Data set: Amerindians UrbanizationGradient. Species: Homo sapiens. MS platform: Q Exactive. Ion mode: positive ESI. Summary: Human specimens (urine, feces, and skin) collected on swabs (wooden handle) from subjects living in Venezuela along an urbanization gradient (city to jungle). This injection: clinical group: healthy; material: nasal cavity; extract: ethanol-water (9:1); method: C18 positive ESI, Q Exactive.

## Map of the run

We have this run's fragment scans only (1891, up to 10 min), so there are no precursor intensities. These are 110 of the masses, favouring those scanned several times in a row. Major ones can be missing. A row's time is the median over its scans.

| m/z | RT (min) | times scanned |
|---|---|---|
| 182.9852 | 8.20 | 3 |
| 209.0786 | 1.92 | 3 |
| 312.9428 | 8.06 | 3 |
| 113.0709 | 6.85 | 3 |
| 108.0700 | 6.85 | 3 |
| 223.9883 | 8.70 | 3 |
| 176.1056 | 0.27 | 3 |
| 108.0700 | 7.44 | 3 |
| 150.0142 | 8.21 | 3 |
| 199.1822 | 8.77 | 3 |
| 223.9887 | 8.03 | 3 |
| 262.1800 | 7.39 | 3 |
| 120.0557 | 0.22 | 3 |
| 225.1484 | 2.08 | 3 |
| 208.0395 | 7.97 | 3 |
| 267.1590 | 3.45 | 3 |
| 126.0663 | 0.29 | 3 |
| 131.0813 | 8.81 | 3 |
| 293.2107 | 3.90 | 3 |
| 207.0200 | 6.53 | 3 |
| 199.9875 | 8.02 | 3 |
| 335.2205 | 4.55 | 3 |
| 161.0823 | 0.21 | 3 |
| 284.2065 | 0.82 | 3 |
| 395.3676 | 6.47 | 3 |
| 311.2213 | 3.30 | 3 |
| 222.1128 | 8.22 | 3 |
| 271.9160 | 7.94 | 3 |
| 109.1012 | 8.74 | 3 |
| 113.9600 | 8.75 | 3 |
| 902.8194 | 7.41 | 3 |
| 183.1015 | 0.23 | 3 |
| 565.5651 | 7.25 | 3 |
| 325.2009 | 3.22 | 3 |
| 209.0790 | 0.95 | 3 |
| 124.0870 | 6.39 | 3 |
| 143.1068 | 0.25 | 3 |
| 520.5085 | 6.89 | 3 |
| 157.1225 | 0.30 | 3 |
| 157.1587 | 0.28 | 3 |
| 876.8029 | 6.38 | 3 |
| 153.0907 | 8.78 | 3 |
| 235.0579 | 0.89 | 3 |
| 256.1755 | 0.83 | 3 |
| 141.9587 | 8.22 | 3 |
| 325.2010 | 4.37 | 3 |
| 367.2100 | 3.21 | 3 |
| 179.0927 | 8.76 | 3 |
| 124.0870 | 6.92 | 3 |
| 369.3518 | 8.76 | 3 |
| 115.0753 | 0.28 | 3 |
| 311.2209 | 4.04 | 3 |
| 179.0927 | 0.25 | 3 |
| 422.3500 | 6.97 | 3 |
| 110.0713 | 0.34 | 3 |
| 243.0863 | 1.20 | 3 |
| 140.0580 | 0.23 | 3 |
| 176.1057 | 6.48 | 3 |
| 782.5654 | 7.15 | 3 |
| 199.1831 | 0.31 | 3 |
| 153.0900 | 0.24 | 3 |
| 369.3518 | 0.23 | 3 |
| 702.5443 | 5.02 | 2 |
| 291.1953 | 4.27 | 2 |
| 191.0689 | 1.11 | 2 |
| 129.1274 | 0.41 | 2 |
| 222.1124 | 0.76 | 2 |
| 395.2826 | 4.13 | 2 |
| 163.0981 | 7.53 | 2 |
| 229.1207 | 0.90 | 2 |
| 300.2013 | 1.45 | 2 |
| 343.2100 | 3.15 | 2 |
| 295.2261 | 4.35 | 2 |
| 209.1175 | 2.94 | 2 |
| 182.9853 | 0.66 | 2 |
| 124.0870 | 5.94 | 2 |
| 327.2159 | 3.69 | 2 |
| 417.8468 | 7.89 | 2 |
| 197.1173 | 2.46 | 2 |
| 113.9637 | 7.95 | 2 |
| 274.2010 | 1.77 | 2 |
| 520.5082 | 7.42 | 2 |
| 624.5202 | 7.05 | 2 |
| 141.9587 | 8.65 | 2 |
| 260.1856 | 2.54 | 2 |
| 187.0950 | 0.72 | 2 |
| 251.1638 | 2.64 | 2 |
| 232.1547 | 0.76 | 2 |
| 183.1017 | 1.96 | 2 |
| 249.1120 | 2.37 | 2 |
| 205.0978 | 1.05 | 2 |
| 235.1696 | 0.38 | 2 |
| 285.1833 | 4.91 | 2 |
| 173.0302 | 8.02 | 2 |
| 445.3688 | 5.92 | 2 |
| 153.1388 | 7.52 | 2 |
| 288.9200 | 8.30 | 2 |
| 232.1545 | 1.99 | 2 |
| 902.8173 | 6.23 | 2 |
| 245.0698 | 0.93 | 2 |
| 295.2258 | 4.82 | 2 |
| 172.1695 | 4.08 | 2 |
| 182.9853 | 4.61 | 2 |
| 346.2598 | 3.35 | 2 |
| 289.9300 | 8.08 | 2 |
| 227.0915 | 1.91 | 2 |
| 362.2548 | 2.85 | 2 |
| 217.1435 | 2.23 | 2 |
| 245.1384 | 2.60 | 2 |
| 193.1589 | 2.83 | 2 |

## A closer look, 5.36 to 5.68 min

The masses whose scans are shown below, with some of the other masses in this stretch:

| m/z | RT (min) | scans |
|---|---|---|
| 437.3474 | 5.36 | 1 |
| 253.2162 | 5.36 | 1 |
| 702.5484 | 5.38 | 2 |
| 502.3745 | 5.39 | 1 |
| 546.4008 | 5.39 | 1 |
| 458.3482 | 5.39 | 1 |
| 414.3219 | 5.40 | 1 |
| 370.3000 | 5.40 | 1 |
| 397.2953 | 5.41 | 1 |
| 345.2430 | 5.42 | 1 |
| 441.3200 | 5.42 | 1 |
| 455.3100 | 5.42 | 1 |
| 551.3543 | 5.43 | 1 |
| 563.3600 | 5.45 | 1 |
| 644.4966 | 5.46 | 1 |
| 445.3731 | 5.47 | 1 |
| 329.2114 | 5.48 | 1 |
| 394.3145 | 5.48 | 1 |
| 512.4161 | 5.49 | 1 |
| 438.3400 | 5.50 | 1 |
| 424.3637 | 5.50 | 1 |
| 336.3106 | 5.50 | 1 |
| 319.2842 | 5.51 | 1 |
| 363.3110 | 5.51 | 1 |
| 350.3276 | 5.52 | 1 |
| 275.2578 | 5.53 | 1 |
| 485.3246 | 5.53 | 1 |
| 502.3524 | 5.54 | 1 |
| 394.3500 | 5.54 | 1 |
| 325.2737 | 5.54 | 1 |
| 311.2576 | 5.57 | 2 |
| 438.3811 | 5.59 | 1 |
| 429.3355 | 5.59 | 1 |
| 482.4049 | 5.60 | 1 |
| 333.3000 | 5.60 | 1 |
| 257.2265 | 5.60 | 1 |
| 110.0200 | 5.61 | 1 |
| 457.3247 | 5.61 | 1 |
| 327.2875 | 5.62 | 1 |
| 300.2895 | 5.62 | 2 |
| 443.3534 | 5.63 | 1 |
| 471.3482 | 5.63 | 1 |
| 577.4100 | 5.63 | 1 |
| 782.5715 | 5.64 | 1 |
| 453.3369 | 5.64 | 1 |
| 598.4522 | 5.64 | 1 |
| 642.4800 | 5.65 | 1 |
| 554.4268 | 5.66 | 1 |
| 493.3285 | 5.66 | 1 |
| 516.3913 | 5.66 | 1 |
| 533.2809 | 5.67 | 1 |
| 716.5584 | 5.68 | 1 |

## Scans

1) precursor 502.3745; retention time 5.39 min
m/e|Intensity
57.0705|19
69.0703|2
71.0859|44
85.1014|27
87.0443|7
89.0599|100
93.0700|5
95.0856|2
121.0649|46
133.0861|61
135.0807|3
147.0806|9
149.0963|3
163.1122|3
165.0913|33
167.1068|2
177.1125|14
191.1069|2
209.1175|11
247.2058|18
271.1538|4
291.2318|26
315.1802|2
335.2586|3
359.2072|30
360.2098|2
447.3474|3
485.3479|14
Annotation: Ion C27H52NO7+, likely [M+NH4]+ of C27H48O7; structure open. Likely class: Benzene and substituted derivatives.
Fragment ions: 57.0705 C4H9+ | 71.0859 C5H11+ | 85.1014 C6H13+ | 87.0443 C4H7O2+ | 93.0700 C7H9+ | 121.0649 C8H9O+ | 147.0806 C10H11O+ | 165.0913 C10H13O2+ | 209.1175 C12H17O3+ | 247.2058 C17H27O+ | 271.1538 C14H23O5+ | 359.2072 C18H31O7+ | 485.3479 C27H49O7+ loss of NH3
Ranked candidates for C27H48O7 [M+NH4]+: 0.21 CCCCCCC(C)(C)c1ccc(OCCOCCOCCOCCOCCOCCO)cc1 | 0.14 CCCCCCCCCc1ccc(OCCOCCOCCOCCOCCOCCO)cc1 | 0.65 none of these

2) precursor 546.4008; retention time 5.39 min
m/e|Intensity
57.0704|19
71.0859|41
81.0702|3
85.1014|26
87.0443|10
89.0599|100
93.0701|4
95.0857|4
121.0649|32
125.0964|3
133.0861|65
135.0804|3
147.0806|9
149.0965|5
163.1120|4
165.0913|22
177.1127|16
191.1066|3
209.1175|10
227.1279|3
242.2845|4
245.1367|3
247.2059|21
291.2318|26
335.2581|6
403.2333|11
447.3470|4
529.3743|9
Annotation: [M+NH4]+ of C29H52O8; a weak lead is CCCCCCCCCc1ccc(OCCOCCOCCOCCOCCOCCOCCO)cc1 or something close to it. Likely class: Benzene and substituted derivatives.
Fragment ions: 57.0704 C4H9+ | 71.0859 C5H11+ | 85.1014 C6H13+ | 87.0443 C4H7O2+ | 93.0701 C7H9+ | 121.0649 C8H9O+ | 147.0806 C10H11O+ | 149.0965 C10H13O+ | 165.0913 C10H13O2+ | 209.1175 C12H17O3+ | 247.2059 C17H27O+ | 291.2318 C19H31O2+ | 403.2333 C20H35O8+ | 447.3470 C28H47O4+ | 529.3743 C29H53O8+ loss of NH3
Ranked candidates for C29H52O8 [M+NH4]+: 0.22 CCCCCCCCCc1ccc(OCCOCCOCCOCCOCCOCCOCCO)cc1 | 0.18 CCCCCCC(C)(C)c1ccc(OCCOCCOCCOCCOCCOCCOCCO)cc1 | 0.60 none of these

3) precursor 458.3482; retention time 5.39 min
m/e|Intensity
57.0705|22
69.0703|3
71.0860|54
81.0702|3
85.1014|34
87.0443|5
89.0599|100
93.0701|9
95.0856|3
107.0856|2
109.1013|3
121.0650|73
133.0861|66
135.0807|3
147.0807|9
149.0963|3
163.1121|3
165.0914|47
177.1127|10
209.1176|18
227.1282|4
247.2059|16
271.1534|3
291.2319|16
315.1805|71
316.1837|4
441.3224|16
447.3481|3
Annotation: Ion C25H48NO6+, likely [M+NH4]+ of C25H44O6; structure open. Likely class: Benzene and substituted derivatives.
Fragment ions: 57.0705 C4H9+ | 71.0860 C5H11+ | 85.1014 C6H13+ | 87.0443 C4H7O2+ | 93.0701 C7H9+ | 121.0650 C8H9O+ | 147.0807 C10H11O+ | 165.0914 C10H13O2+ | 209.1176 C12H17O3+ | 227.1282 C12H19O4+ | 247.2059 C17H27O+ | 315.1805 C16H27O6+ | 441.3224 C25H45O6+ loss of NH3
Ranked candidates for C25H44O6 [M+NH4]+: 0.28 CCCCCCC(C)(C)c1ccc(OCCOCCOCCOCCOCCO)cc1 | 0.14 CCCCCCCCCc1ccc(OCCOCCOCCOCCOCCO)cc1 | 0.58 none of these

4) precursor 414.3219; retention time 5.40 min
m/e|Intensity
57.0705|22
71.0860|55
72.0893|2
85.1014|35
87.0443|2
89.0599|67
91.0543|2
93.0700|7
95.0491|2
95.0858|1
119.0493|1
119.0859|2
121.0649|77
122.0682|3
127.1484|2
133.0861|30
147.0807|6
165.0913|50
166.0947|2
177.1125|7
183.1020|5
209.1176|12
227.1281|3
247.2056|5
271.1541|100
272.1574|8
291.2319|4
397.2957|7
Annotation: Ion C23H44NO5+, likely [M+NH4]+ of C23H40O5; structure open.
Fragment ions: 57.0705 C4H9+ | 71.0860 C5H11+ | 85.1014 C6H13+ | 93.0700 C7H9+ | 121.0649 C8H9O+ | 147.0807 C10H11O+ | 165.0913 C10H13O2+ | 183.1020 C10H15O3+ | 209.1176 C12H17O3+ | 271.1541 C14H23O5+ | 397.2957 C23H41O5+ loss of NH3

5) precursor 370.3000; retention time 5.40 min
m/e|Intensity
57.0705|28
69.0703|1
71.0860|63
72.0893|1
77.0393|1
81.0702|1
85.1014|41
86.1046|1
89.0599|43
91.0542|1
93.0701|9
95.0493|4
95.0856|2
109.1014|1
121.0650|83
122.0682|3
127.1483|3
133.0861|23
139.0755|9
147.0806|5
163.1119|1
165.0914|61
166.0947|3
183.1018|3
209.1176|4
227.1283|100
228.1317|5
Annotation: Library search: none. No formula scored well. Fragments with one fitting formula: 133.0861 C6H13O3+, 121.0650 C8H9O+, 93.0701 C7H9+, 89.0599 C4H9O2+, 85.1014 C6H13+, 71.0860 C5H11+, 57.0705 C4H9+.

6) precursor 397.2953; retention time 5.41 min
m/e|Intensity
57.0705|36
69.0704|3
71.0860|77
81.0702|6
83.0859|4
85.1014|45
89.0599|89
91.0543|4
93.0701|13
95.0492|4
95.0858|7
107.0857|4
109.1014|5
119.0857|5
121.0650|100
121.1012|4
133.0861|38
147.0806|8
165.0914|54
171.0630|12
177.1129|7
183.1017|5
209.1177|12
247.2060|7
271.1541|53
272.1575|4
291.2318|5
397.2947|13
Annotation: Appears at about the same time as scan 4, and the two masses fit one molecule, C23H40O5, as [M+NH4]+ there and [M+H]+ here. That would make the ion C23H41O5+.
Fragment ions: 57.0705 C4H9+ | 71.0860 C5H11+ | 81.0702 C6H9+ | 85.1014 C6H13+ | 91.0543 C7H7+ | 93.0701 C7H9+ | 95.0858 C7H11+ | 109.1014 C8H13+ | 119.0857 C9H11+ | 121.0650 C8H9O+ | 147.0806 C10H11O+ | 165.0914 C10H13O2+ | 183.1017 C10H15O3+ | 209.1177 C12H17O3+ | 247.2060 C17H27O+ | 271.1541 C14H23O5+ | 291.2318 C19H31O2+ | 397.2947 C23H41O5+ precursor
Ranked candidates for C23H40O5 [M+H]+: 0.17 CCCCCCC(C)(C)c1ccc(OCCOCCOCCOCCO)cc1 | 0.15 nonoxynol 4, CCCCCCCCCc1ccc(OCCOCCOCCOCCO)cc1 | 0.68 none of these

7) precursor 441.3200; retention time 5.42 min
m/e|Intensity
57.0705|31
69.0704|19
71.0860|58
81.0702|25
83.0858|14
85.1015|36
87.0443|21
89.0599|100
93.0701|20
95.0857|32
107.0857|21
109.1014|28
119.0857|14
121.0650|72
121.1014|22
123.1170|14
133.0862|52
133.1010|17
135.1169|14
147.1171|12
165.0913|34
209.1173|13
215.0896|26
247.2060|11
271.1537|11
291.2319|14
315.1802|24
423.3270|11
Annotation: Appears at about the same time as scan 3, and together they fit one molecule, C25H44O6, as [M+NH4]+ there and [M+H]+ here. [M+H]+ of C25H44O6; a weak lead is CCCCCCCCCc1ccc(OCCOCCOCCOCCOCCO)cc1 or something close to it.
Fragment ions: 57.0705 C4H9+ | 69.0704 C5H9+ | 71.0860 C5H11+ | 81.0702 C6H9+ | 83.0858 C6H11+ | 85.1015 C6H13+ | 87.0443 C4H7O2+ | 93.0701 C7H9+ | 95.0857 C7H11+ | 107.0857 C8H11+ | 109.1014 C8H13+ | 119.0857 C9H11+ | 121.0650 C8H9O+ | 123.1170 C9H15+ | 133.1010 C10H13+ | 135.1169 C10H15+ | 147.1171 C11H15+ | 165.0913 C10H13O2+ | 209.1173 C12H17O3+ | 247.2060 C17H27O+ | 271.1537 C14H23O5+ | 291.2319 C19H31O2+ | 315.1802 C16H27O6+
Ranked candidates for C25H44O6 [M+H]+: 0.27 CCCCCCCCCc1ccc(OCCOCCOCCOCCOCCO)cc1 | 0.14 CCCCCCC(C)(C)c1ccc(OCCOCCOCCOCCOCCO)cc1 | 0.59 none of these

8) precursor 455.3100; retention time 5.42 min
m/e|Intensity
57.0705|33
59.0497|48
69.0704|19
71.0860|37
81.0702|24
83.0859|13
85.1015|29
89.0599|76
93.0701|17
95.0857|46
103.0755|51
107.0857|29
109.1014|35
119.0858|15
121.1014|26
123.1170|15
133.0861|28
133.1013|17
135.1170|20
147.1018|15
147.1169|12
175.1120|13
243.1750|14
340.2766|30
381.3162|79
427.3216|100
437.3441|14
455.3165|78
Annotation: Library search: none. No formula scored well. Fragments with one fitting formula: 147.1169 C11H15+, 147.1018 C7H15O3+, 135.1170 C10H15+, 133.1013 C10H13+, 133.0861 C6H13O3+, 123.1170 C9H15+, 119.0858 C9H11+, 109.1014 C8H13+, 107.0857 C8H11+, 103.0755 C5H11O2+, 95.0857 C7H11+, 93.0701 C7H9+, 89.0599 C4H9O2+, 85.1015 C6H13+, 83.0859 C6H11+, 81.0702 C6H9+, 71.0860 C5H11+, 69.0704 C5H9+, 59.0497 C3H7O+, 57.0705 C4H9+.

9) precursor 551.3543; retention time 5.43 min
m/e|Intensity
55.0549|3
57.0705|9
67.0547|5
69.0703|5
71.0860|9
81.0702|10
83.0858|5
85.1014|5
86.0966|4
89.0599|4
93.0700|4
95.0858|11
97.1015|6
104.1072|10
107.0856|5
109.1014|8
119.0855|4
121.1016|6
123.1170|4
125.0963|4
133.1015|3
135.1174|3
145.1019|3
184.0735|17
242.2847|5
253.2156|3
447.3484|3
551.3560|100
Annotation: Appears at about the same time as scan 2, and together they fit one molecule, C29H52O8, as [M+NH4]+ there and [M+Na]+ here. From this scan alone: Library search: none. No formula scored well. Fragments with one fitting formula: 145.1019 C11H13+, 135.1174 C10H15+, 133.1015 C10H13+, 125.0963 C8H13O+, 123.1170 C9H15+, 119.0855 C9H11+, 109.1014 C8H13+, 107.0856 C8H11+, 104.1072 C5H14NO+, 97.1015 C7H13+, 95.0858 C7H11+, 93.0700 C7H9+, 89.0599 C4H9O2+, 86.0966 C5H12N+, 85.1014 C6H13+, 83.0858 C6H11+, 81.0702 C6H9+, 71.0860 C5H11+, 69.0703 C5H9+, 67.0547 C5H7+, 57.0705 C4H9+, 55.0549 C4H7+.

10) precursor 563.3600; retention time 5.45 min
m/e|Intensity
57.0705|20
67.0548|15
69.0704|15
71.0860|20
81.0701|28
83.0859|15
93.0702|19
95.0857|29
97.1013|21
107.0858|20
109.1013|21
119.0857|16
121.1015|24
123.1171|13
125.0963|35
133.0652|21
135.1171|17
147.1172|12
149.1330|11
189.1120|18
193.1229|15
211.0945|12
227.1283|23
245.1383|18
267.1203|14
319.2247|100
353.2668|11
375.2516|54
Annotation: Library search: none. No formula scored well. Fragments with one fitting formula: 149.1330 C11H17+, 147.1172 C11H15+, 135.1171 C10H15+, 125.0963 C8H13O+, 123.1171 C9H15+, 119.0857 C9H11+, 109.1013 C8H13+, 107.0858 C8H11+, 97.1013 C7H13+, 95.0857 C7H11+, 93.0702 C7H9+, 83.0859 C6H11+, 81.0701 C6H9+, 71.0860 C5H11+, 69.0704 C5H9+, 67.0548 C5H7+, 57.0705 C4H9+.

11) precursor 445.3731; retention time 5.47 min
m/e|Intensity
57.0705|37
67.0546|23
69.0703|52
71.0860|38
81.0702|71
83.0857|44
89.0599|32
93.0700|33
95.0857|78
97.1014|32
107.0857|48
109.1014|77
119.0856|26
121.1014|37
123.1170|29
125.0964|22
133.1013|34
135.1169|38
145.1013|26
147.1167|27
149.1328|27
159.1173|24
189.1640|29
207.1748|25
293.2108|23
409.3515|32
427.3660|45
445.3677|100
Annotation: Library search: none. Tentative formulas, best first: C23H49N4O4+, score 0.10. Losses from the precursor: 2 H2O to 409.3515. Fragments with one fitting formula: 159.1173 C12H15+, 149.1328 C11H17+, 147.1167 C11H15+, 145.1013 C11H13+, 135.1169 C10H15+, 133.1013 C10H13+, 125.0964 C8H13O+, 123.1170 C9H15+, 119.0856 C9H11+, 109.1014 C8H13+, 107.0857 C8H11+, 97.1014 C7H13+, 95.0857 C7H11+, 93.0700 C7H9+, 89.0599 C4H9O2+, 83.0857 C6H11+, 81.0702 C6H9+, 71.0860 C5H11+, 69.0703 C5H9+, 67.0546 C5H7+, 57.0705 C4H9+.

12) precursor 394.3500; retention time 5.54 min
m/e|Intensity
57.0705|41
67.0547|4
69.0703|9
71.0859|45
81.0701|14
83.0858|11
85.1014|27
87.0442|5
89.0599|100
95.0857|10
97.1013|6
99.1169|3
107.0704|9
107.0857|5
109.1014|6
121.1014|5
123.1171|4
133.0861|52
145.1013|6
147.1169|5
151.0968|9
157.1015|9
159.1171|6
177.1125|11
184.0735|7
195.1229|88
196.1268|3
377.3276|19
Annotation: Ion C21H48NO5+, likely [M+NH4]+ of C21H44O5; structure open. Likely class: Organooxygen compounds.
Fragment ions: 57.0705 C4H9+ | 67.0547 C5H7+ | 69.0703 C5H9+ | 71.0859 C5H11+ | 81.0701 C6H9+ | 83.0858 C6H11+ | 85.1014 C6H13+ | 87.0442 C4H7O2+ | 95.0857 C7H11+ | 97.1013 C7H13+ | 107.0704 C4H11O3+ | 107.0857 C8H11+ | 109.1014 C8H13+ | 145.1013 C11H13+ | 147.1169 C11H15+ | 151.0968 C6H15O4+ | 159.1171 C12H15+ | 195.1229 C8H19O5+ | 377.3276 C21H45O5+ loss of NH3

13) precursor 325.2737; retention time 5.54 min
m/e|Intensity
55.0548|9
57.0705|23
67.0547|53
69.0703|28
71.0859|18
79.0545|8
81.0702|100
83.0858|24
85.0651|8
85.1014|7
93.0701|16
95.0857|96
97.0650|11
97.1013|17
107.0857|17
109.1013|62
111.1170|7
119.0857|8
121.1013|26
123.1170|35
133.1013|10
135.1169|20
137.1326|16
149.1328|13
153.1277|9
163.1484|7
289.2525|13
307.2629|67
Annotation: Level 3: related to the [M+H-H2O]+ ion of 8-hydroxy-8-(3-octyloxiran-2-yl)octanoic acid, CCCCCCCCC1OC1C(O)CCCCCCC(=O)O, with +C2H4 (+28.0313 Da). That gives C20H37O3+. Suggests C2H4 more (chain two carbons longer, or two methyls). The scaffold is a hypothesis.
Fragment ions: 55.0548 C4H7+ | 57.0705 C4H9+ | 67.0547 C5H7+ | 69.0703 C5H9+ | 71.0859 C5H11+ | 79.0545 C6H7+ | 81.0702 C6H9+ | 83.0858 C6H11+ | 85.0651 C5H9O+ | 85.1014 C6H13+ | 93.0701 C7H9+ | 95.0857 C7H11+ | 97.0650 C6H9O+ | 97.1013 C7H13+ | 107.0857 C8H11+ | 109.1013 C8H13+ | 111.1170 C8H15+ | 119.0857 C9H11+ | 123.1170 C9H15+ | 133.1013 C10H13+ | 135.1169 C10H15+ | 137.1326 C10H17+ | 149.1328 C11H17+ | 153.1277 C10H17O+ | 163.1484 C12H19+ | 289.2525 C20H33O+ loss of 2 H2O | 307.2629 C20H35O2+ loss of H2O

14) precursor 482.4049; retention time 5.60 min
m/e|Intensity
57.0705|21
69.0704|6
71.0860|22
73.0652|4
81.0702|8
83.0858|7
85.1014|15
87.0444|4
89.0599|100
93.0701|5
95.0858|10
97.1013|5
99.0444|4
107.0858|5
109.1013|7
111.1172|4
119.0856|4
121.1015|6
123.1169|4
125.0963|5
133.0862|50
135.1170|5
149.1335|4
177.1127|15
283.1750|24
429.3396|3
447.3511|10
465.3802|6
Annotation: Ion C25H56NO7+, likely [M+NH4]+ of C25H52O7; structure open. Likely class: Organooxygen compounds.
Fragment ions: 57.0705 C4H9+ | 69.0704 C5H9+ | 71.0860 C5H11+ | 81.0702 C6H9+ | 83.0858 C6H11+ | 85.1014 C6H13+ | 87.0444 C4H7O2+ | 93.0701 C7H9+ | 95.0858 C7H11+ | 97.1013 C7H13+ | 107.0858 C8H11+ | 109.1013 C8H13+ | 125.0963 C8H13O+ | 135.1170 C10H15+ | 283.1750 C12H27O7+ | 465.3802 C25H53O7+ loss of NH3

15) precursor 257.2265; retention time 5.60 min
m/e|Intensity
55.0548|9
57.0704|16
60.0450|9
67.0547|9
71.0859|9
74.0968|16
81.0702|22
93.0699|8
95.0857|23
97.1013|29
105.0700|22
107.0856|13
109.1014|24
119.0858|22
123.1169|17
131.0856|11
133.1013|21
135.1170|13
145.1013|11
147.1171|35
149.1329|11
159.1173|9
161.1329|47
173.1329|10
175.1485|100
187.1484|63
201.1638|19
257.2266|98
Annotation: Composition C19H29+; not identified further.
Fragment ions: 55.0548 C4H7+ | 57.0704 C4H9+ | 67.0547 C5H7+ | 71.0859 C5H11+ | 81.0702 C6H9+ | 93.0699 C7H9+ | 95.0857 C7H11+ | 97.1013 C7H13+ | 105.0700 C8H9+ | 107.0856 C8H11+ | 109.1014 C8H13+ | 119.0858 C9H11+ | 123.1169 C9H15+ | 131.0856 C10H11+ | 133.1013 C10H13+ | 135.1170 C10H15+ | 145.1013 C11H13+ | 147.1171 C11H15+ | 149.1329 C11H17+ | 159.1173 C12H15+ loss of C7H14 | 161.1329 C12H17+ loss of C7H12 | 173.1329 C13H17+ loss of C6H12 | 175.1485 C13H19+ loss of C6H10 | 187.1484 C14H19+ loss of C5H10 | 201.1638 C15H21+ loss of C4H8 | 257.2266 C19H29+ precursor

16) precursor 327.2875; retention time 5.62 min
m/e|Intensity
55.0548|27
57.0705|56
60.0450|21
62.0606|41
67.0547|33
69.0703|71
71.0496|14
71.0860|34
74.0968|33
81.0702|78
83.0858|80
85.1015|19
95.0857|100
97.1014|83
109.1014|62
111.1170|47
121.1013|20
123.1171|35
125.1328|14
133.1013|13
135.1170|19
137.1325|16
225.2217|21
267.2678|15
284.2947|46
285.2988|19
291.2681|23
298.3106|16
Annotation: Composition C20H39O3+; not identified further.
Fragment ions: 55.0548 C4H7+ | 57.0705 C4H9+ | 67.0547 C5H7+ | 69.0703 C5H9+ | 71.0496 C4H7O+ | 71.0860 C5H11+ | 81.0702 C6H9+ | 83.0858 C6H11+ | 85.1015 C6H13+ | 95.0857 C7H11+ | 97.1014 C7H13+ | 109.1014 C8H13+ | 111.1170 C8H15+ | 123.1171 C9H15+ | 125.1328 C9H17+ | 133.1013 C10H13+ | 135.1170 C10H15+ | 137.1325 C10H17+ | 225.2217 C15H29O+ | 267.2678 C18H35O+ loss of C2H4O2 | 291.2681 C20H35O+ loss of 2 H2O

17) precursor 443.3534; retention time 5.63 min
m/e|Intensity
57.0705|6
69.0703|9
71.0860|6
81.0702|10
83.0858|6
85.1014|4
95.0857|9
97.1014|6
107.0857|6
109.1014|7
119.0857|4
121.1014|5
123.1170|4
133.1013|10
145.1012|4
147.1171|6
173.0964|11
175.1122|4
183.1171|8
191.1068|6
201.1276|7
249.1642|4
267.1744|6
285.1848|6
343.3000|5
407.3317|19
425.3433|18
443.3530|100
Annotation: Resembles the [M+H-H2O]+ spectrum of cholestan-6-oxo-3,5-diol (LMST01010126) (CC(C)CCCC(C)C1CCC2C3CC(=O)C4(O)CC(O)CCC4(C)C3CCC12C, m/z 401.3414); the precursor differs by +C2H2O. Ion formula C29H47O3+. The scaffold is a hypothesis.
Fragment ions: 57.0705 C4H9+ | 69.0703 C5H9+ | 71.0860 C5H11+ | 81.0702 C6H9+ | 83.0858 C6H11+ | 95.0857 C7H11+ | 97.1014 C7H13+ | 107.0857 C8H11+ | 109.1014 C8H13+ | 119.0857 C9H11+ | 123.1170 C9H15+ | 133.1013 C10H13+ | 145.1012 C11H13+ | 147.1171 C11H15+ | 173.0964 C12H13O+ | 175.1122 C12H15O+ | 201.1276 C14H17O+ | 407.3317 C29H43O+ loss of 2 H2O | 425.3433 C29H45O2+ loss of H2O | 443.3530 C29H47O3+ precursor

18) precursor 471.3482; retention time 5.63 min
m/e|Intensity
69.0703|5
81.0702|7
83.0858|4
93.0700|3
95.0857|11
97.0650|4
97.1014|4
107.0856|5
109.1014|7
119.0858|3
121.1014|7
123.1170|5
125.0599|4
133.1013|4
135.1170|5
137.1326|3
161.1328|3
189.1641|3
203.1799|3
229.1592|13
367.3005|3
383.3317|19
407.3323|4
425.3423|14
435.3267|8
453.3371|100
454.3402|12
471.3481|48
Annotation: Composition C30H47O4+; not identified further.
Fragment ions: 69.0703 C5H9+ | 81.0702 C6H9+ | 95.0857 C7H11+ | 107.0856 C8H11+ | 109.1014 C8H13+ | 123.1170 C9H15+ | 125.0599 C7H9O2+ | 135.1170 C10H15+ | 229.1592 C16H21O+ | 383.3317 C27H43O+ loss of C3H4O3 | 425.3423 C29H45O2+ loss of CH2O2 | 435.3267 C30H43O2+ loss of 2 H2O | 453.3371 C30H45O3+ loss of H2O | 471.3481 C30H47O4+ precursor

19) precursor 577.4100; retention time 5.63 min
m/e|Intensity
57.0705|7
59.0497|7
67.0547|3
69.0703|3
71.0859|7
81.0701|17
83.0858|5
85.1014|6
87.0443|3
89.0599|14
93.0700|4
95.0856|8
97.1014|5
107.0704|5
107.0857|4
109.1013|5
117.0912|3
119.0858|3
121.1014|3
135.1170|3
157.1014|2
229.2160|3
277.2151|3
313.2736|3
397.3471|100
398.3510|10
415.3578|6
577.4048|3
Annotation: Ion C34H57O7+, likely [M+H]+ of C34H56O7; structure open. Likely class: Steroids and steroid derivatives.
Fragment ions: 57.0705 C4H9+ | 59.0497 C3H7O+ | 71.0859 C5H11+ | 81.0701 C6H9+ | 83.0858 C6H11+ | 85.1014 C6H13+ | 95.0856 C7H11+ | 97.1014 C7H13+ | 107.0704 C4H11O3+ | 107.0857 C8H11+ | 109.1013 C8H13+ | 397.3471 C28H45O+ | 415.3578 C28H47O2+ | 577.4048 C34H57O7+ precursor
Ranked candidates for C34H56O7 [M+H]+: 0.11 CC(C)C(C)CCC(C)C1CCC2C3C(=O)C=C4CC(OC5OC(CO)C(O)C(O)C5O)CCC4(C)C3CCC12C (in silico) | 0.04 CC(C)C(C)CCC(C)C1CCC2C3CC=C4CC(OC5OC(CO)C(O)C(O)C5O)CCC4(C)C3C(=O)CC12C | 0.85 none of these

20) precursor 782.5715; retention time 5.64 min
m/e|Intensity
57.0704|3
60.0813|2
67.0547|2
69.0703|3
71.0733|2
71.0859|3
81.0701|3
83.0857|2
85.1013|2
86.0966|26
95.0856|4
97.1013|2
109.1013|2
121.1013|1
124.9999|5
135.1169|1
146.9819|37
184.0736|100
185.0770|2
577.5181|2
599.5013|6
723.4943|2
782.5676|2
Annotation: Composition C42H82NNaO8P+; not identified further. Likely class: Glycerophospholipids.
Fragment ions: 86.0966 C5H12N+ | 146.9819 C2H5NaO4P+ | 782.5676 C42H82NNaO8P+ precursor

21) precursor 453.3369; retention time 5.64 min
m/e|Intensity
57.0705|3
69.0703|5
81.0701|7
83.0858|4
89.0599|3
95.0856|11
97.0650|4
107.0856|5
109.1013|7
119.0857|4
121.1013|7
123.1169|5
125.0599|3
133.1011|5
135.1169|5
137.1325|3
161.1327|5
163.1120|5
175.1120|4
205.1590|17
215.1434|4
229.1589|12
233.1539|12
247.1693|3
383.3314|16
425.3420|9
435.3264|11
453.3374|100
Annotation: Composition C30H45O3+; not identified further.
Fragment ions: 57.0705 C4H9+ | 69.0703 C5H9+ | 81.0701 C6H9+ | 83.0858 C6H11+ | 95.0856 C7H11+ | 97.0650 C6H9O+ | 107.0856 C8H11+ | 109.1013 C8H13+ | 119.0857 C9H11+ | 123.1169 C9H15+ | 125.0599 C7H9O2+ | 133.1011 C10H13+ | 135.1169 C10H15+ | 137.1325 C10H17+ | 161.1327 C12H17+ | 163.1120 C11H15O+ | 175.1120 C12H15O+ | 205.1590 C14H21O+ | 215.1434 C15H19O+ | 229.1589 C16H21O+ | 233.1539 C15H21O2+ | 247.1693 C16H23O2+ | 383.3314 C27H43O+ loss of C3H2O2 | 425.3420 C29H45O2+ loss of CO | 435.3264 C30H43O2+ loss of H2O | 453.3374 C30H45O3+ precursor

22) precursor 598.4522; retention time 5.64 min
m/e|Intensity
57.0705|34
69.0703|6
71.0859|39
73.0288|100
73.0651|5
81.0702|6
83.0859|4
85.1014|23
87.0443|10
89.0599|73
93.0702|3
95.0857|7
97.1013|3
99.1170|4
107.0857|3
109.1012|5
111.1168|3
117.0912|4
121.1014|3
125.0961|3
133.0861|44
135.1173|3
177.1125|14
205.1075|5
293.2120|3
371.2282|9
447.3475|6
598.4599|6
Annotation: Ion C30H64NO10+, likely [M+NH4]+ of C30H60O10; structure open.
Fragment ions: 57.0705 C4H9+ | 69.0703 C5H9+ | 71.0859 C5H11+ | 73.0288 C3H5O2+ | 73.0651 C4H9O+ | 81.0702 C6H9+ | 83.0859 C6H11+ | 85.1014 C6H13+ | 87.0443 C4H7O2+ | 89.0599 C4H9O2+ | 95.0857 C7H11+ | 109.1012 C8H13+ | 133.0861 C6H13O3+ | 177.1125 C8H17O4+ | 205.1075 C9H17O5+ | 371.2282 C16H35O9+ | 598.4599 C30H64NO10+ precursor
Ranked candidates for C30H60O10 [M+NH4]+: 0.18 CCCCCCCCCCCCCOCCOCCOCCOCCOCCOCCOCCOCCOC=O (in silico) | 0.04 CCCCCCCCCCCCCOCCOCCOCCOCCOCCOCCOCCOCCC(=O)O | 0.78 none of these

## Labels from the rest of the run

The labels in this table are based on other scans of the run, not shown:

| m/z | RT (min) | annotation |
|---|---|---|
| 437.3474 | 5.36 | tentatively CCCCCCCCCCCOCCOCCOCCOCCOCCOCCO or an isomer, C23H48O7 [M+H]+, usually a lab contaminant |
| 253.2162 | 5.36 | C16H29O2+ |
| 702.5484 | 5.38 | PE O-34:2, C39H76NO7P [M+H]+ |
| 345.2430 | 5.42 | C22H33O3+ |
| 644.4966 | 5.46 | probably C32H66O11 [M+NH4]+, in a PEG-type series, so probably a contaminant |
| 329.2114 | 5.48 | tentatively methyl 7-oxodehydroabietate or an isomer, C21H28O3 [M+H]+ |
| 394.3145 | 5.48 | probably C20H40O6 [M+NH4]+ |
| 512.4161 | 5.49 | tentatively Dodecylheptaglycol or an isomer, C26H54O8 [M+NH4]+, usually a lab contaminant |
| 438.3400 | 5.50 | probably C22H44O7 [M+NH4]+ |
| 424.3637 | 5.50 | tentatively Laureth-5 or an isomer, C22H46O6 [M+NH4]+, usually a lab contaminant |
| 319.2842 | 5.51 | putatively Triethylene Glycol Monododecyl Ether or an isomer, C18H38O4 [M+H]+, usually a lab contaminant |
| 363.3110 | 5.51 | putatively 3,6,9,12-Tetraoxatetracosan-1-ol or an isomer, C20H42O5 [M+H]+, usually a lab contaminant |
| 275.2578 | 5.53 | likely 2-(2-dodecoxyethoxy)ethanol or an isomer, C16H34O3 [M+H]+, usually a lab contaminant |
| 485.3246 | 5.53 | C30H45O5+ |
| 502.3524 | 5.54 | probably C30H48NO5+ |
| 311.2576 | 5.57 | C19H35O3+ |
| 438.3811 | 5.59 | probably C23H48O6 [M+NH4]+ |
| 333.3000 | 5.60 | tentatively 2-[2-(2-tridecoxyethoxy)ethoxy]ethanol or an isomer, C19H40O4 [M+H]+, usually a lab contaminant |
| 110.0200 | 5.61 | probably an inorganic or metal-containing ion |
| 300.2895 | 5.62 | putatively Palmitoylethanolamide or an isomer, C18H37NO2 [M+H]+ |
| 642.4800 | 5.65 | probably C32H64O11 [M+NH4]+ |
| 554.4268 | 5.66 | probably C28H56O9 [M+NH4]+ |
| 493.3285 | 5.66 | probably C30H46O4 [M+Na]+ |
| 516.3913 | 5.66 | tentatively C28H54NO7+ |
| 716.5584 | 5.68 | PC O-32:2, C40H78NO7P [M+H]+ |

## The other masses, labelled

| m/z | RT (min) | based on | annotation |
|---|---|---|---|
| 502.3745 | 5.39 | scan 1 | probably C27H48O7 [M+NH4]+, in a PEG-type series, so probably a contaminant |
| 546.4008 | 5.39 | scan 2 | tentatively CCCCCCCCCc1ccc(OCCOCCOCCOCCOCCOCCOCCO)cc1 or an isomer, C29H52O8 [M+NH4]+, usually a lab contaminant |
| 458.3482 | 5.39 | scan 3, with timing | probably [M+NH4]+ of the molecule that gives 441.3200 (tentatively CCCCCCCCCc1ccc(OCCOCCOCCOCCOCCO)cc1 or an isomer), usually a lab contaminant |
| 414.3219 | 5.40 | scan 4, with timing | probably [M+NH4]+ of the molecule that gives 397.2953 (C23H40O5) |
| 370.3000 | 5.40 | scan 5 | no label |
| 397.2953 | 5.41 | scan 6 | probably C23H40O5 [M+H]+ |
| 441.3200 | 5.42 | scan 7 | tentatively CCCCCCCCCc1ccc(OCCOCCOCCOCCOCCO)cc1 or an isomer, C25H44O6 [M+H]+, usually a lab contaminant |
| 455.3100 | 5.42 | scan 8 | no label |
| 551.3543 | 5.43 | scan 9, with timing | probably [M+Na]+ of the molecule that gives 546.4008 (tentatively CCCCCCCCCc1ccc(OCCOCCOCCOCCOCCOCCOCCO)cc1 or an isomer), usually a lab contaminant |
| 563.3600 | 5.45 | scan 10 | no label |
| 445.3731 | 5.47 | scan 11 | no label |
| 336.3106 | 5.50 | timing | probably [M+NH4]+ of the molecule that gives 319.2842 (putatively Triethylene Glycol Monododecyl Ether or an isomer), usually a lab contaminant |
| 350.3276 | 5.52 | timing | probably [M+NH4]+ of the molecule that gives 333.3000 (tentatively 2-[2-(2-tridecoxyethoxy)ethoxy]ethanol or an isomer), usually a lab contaminant |
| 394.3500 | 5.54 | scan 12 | probably C21H44O5 [M+NH4]+ |
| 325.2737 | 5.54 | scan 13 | C20H37O3+ |
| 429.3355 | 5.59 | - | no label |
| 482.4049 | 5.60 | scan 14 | probably C25H52O7 [M+NH4]+ |
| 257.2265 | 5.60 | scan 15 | C19H29+ |
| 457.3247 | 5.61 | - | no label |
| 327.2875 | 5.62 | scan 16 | C20H39O3+ |
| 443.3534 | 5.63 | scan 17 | C29H47O3+ |
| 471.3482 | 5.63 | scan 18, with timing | probably [M+H]+ of the molecule that gives 493.3285 (C30H46O4) |
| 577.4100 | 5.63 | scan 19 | probably C34H56O7 [M+H]+ |
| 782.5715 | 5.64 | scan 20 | C42H82NNaO8P+ |
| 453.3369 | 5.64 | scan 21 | C30H45O3+ |
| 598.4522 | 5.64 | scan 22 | probably C30H60O10 [M+NH4]+ |
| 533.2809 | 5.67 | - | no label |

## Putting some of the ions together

- At 5.39 min, 2 masses probably come from one molecule, tentatively CCCCCCCCCc1ccc(OCCOCCOCCOCCOCCOCCOCCO)cc1 or an isomer (C29H52O8), usually a lab contaminant: 546.4008 [M+NH4]+ and 551.3543 [M+Na]+.
- At 5.41 min, 2 masses probably come from one molecule, C23H40O5: 397.2953 [M+H]+ and 414.3219 [M+NH4]+.
- At 5.42 min, 2 masses probably come from one molecule, tentatively CCCCCCCCCc1ccc(OCCOCCOCCOCCOCCO)cc1 or an isomer (C25H44O6), usually a lab contaminant: 441.3200 [M+H]+ and 458.3482 [M+NH4]+.
- At 5.51 min, 2 masses probably come from one molecule, putatively Triethylene Glycol Monododecyl Ether or an isomer (C18H38O4), usually a lab contaminant: 319.2842 [M+H]+ and 336.3106 [M+NH4]+.
- At 5.60 min, 2 masses probably come from one molecule, tentatively 2-[2-(2-tridecoxyethoxy)ethoxy]ethanol or an isomer (C19H40O4), usually a lab contaminant: 333.3000 [M+H]+ and 350.3276 [M+NH4]+.
- At 5.66 min, 2 masses probably come from one molecule, C30H46O4: 493.3285 [M+Na]+ and 471.3482 [M+H]+.